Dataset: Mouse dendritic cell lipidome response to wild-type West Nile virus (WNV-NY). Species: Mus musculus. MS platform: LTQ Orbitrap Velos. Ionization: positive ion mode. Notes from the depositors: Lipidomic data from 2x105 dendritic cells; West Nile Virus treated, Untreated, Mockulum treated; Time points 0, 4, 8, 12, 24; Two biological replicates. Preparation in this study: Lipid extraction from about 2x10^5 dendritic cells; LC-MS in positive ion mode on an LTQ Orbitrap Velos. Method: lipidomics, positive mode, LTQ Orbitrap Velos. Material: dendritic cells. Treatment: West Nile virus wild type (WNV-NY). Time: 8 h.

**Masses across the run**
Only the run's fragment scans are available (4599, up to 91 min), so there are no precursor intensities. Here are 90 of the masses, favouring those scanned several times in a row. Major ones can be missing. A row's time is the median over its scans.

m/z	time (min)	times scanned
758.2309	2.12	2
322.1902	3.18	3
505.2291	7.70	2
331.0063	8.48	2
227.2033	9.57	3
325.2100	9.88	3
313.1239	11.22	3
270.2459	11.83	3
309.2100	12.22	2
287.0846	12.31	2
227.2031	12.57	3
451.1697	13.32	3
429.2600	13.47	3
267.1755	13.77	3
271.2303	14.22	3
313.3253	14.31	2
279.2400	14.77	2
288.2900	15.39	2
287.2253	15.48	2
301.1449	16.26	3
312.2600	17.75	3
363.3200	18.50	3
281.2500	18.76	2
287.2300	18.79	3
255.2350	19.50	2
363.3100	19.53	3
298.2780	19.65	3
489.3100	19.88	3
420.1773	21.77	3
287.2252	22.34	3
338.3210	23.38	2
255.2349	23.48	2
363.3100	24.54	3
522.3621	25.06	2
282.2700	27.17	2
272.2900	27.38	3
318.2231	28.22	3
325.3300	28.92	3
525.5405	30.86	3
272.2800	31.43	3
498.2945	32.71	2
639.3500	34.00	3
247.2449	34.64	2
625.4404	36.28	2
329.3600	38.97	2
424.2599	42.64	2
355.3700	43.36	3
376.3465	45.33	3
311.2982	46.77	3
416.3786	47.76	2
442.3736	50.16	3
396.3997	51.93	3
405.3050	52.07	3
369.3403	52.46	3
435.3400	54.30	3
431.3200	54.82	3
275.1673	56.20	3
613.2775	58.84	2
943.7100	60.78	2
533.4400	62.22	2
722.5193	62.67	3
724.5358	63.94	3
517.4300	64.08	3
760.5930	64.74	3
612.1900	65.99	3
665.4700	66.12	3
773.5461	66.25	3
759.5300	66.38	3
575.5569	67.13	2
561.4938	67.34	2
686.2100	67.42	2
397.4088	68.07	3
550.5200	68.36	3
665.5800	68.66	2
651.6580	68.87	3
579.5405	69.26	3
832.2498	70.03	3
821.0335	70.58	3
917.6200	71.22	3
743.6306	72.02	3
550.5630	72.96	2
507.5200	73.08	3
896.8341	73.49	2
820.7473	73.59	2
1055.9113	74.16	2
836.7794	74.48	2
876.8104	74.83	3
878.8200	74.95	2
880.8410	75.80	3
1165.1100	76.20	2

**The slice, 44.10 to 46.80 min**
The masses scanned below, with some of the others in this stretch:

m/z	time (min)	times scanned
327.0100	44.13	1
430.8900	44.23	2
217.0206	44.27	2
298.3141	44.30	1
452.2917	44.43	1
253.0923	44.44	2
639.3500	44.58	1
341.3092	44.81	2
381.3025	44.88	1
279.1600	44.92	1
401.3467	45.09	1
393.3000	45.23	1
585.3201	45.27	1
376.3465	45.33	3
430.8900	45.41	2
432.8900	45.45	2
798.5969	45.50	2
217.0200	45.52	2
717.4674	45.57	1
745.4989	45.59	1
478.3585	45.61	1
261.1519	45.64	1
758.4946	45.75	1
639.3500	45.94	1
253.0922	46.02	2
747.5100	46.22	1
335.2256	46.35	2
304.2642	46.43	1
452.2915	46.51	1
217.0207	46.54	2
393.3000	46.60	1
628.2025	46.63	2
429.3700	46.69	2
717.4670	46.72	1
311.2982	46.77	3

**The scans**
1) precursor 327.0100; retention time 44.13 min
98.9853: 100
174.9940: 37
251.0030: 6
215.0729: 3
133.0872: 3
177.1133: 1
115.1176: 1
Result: Best ion formula, uncertain: C9H19Cl3O4P+.
Structure candidates for C9H18Cl3O4P [M+H]+, most likely first: Tris(2-chloropropyl) phosphate, CC(Cl)COP(=O)(OCC(C)Cl)OCC(C)Cl: 0.39 | Tris(1-chloro-2-propyl)phosphate, CC(CCl)OP(=O)(OC(C)CCl)OC(C)CCl: 0.17 | bis(1-chloropropan-2-yl) 2-chloropropyl phosphate, CC(Cl)COP(=O)(OC(C)CCl)OC(C)CCl: 0.06 | 1-chloropropan-2-yl bis(2-chloropropyl) phosphate, CC(Cl)COP(=O)(OCC(C)Cl)OC(C)CCl: 0.04 | Tris(3-chloropropyl) phosphate, O=P(OCCCCl)(OCCCCl)OCCCCl: 0.04 | something else: 0.30

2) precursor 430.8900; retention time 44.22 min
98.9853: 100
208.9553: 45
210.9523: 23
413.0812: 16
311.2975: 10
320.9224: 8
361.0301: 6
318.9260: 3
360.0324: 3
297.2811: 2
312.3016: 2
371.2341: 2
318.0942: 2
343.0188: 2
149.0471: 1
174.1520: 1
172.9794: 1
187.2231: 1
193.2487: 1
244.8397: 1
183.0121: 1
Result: Reads as inorganic or metal-containing ion.

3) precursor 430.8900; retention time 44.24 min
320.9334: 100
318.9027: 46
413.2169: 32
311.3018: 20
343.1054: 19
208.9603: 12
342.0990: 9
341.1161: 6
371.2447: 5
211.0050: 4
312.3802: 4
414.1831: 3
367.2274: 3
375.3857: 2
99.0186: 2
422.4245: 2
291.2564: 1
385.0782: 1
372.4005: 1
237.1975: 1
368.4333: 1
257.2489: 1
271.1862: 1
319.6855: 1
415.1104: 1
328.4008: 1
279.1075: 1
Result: Reads as inorganic or metal-containing ion. This scan alone may not settle the call.

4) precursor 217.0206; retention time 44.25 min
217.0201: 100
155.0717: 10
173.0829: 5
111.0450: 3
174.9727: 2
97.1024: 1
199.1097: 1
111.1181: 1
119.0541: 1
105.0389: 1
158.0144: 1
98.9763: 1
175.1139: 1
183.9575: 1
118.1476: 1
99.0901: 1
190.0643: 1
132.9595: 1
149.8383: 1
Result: No confident match or formula.

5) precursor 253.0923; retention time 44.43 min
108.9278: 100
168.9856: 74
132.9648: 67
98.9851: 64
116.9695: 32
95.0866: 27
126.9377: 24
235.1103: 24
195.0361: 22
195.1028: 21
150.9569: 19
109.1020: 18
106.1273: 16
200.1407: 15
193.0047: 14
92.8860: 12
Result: Fragments with one fitting formula: 95.0866 C7H11+.

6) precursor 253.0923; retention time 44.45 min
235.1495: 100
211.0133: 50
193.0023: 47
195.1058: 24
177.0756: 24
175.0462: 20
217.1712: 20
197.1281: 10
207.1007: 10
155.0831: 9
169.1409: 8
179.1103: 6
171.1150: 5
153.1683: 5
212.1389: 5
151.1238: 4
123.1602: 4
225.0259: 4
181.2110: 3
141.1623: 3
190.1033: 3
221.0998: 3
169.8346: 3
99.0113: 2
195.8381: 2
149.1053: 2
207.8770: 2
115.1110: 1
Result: Precursor loses C6H6 to 175.0462. Fragments with one fitting formula: 155.0831 C7H11N2O2+.

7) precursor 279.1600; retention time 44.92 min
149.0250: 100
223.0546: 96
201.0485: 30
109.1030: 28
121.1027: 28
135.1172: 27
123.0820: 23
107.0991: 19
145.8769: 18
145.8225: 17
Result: Tentatively Dibutyl phthalate, CCCCOC(=O)c1ccccc1C(=O)OCCCC or a related isomer (C16H22O4, [M+H]+).

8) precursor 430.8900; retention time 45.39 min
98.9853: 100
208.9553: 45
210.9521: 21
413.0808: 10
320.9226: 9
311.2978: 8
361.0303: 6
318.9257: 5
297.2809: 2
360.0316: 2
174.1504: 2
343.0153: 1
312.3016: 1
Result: Reads as inorganic or metal-containing ion.

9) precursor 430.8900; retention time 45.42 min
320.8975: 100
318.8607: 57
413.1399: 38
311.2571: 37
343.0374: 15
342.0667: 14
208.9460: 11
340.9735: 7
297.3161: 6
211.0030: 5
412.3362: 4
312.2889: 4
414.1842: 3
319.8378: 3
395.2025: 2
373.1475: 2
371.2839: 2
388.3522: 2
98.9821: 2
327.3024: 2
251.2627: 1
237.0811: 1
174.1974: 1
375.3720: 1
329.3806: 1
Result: Reads as inorganic or metal-containing ion. This scan alone may not settle the call.

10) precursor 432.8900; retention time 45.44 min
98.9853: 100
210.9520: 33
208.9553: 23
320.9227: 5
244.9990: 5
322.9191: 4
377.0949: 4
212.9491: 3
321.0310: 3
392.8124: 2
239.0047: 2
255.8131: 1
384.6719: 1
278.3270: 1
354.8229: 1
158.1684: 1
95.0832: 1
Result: Reads as inorganic or metal-containing ion.

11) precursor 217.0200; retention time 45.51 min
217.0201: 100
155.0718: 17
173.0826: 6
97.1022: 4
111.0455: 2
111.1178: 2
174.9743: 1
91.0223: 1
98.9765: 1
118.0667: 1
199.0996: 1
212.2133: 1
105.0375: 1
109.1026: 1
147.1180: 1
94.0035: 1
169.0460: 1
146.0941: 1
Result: No annotation.

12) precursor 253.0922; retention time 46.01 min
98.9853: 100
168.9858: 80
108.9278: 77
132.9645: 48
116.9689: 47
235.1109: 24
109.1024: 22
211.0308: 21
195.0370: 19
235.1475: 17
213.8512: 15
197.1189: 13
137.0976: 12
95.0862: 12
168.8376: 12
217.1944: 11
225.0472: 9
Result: Fragments with one fitting formula: 137.0976 C9H13O+, 109.1024 C8H13+.

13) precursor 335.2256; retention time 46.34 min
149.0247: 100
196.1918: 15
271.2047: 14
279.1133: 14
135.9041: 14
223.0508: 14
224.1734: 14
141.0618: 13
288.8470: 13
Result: Formula candidates: C17H35O4S+ 0.10.

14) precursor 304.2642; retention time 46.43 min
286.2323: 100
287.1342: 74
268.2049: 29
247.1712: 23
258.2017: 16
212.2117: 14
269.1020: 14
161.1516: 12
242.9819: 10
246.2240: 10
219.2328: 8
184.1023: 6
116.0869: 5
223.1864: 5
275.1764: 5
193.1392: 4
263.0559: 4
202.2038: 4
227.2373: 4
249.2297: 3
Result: Best ion formula, uncertain: C20H34NO+.

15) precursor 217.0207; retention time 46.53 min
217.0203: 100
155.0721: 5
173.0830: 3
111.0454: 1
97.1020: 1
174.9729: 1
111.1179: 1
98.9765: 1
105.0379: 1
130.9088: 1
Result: Unknown.

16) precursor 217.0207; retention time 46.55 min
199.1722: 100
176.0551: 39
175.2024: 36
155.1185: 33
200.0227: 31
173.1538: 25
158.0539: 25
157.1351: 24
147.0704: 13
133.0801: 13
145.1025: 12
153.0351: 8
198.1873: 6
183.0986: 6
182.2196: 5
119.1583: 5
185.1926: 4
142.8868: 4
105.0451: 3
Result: No annotation.

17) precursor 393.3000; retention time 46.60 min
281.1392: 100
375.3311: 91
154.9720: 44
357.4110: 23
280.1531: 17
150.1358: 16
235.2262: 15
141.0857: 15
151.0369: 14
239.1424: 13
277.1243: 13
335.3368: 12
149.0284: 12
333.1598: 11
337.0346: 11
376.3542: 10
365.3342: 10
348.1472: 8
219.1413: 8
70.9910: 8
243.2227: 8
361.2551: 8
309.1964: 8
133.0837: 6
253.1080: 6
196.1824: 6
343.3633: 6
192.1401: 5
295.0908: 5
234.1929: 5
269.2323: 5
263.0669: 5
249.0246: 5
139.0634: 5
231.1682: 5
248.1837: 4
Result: Best ion formula, uncertain: C22H42NaO4+. Another ion of the same compound would help confirm this.

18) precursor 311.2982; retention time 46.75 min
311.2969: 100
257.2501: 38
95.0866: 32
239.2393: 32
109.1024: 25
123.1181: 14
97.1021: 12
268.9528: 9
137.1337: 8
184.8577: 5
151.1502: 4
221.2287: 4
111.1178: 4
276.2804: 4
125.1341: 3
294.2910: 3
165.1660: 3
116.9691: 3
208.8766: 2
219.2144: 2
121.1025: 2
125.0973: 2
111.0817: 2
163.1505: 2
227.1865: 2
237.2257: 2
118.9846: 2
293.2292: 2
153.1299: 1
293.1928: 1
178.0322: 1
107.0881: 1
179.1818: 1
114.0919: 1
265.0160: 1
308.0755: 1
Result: Fragments with one fitting formula: 165.1660 C12H21+, 151.1502 C11H19+, 111.1178 C8H15+, 109.1024 C8H13+, 97.1021 C7H13+, 95.0866 C7H11+.

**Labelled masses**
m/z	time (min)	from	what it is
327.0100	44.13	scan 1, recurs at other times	tentatively C9H19Cl3O4P+ (perhaps background, or a peak's tail)
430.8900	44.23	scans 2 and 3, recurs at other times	probably an inorganic or metal-containing ion (perhaps background, or a peak's tail)
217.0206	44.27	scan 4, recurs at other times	no label (perhaps background, or a peak's tail)
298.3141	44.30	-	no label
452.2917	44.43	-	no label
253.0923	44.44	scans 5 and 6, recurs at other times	no label (perhaps background, or a peak's tail)
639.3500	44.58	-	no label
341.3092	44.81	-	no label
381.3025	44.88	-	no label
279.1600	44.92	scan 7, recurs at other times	tentatively Dibutyl phthalate or an isomer, C16H22O4 [M+H]+, usually a lab contaminant (perhaps background, or a peak's tail)
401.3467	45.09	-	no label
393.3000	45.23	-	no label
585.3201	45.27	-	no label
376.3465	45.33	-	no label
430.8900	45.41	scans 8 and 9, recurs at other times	probably an inorganic or metal-containing ion (perhaps background, or a peak's tail)
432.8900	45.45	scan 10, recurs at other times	probably an inorganic or metal-containing ion (perhaps background, or a peak's tail)
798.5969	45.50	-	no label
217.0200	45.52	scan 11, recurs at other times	no label (perhaps background, or a peak's tail)
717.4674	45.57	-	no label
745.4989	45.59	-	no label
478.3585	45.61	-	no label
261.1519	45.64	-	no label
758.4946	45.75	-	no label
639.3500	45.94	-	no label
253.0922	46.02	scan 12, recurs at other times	no label (perhaps background, or a peak's tail)
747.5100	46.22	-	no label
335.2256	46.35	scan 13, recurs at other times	no label (perhaps background, or a peak's tail)
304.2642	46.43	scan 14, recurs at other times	tentatively C20H34NO+ (perhaps background, or a peak's tail)
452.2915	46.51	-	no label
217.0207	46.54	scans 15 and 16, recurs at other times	no label (perhaps background, or a peak's tail)
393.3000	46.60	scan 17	tentatively C22H42NaO4+
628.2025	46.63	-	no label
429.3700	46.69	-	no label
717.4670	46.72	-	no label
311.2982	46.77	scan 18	no label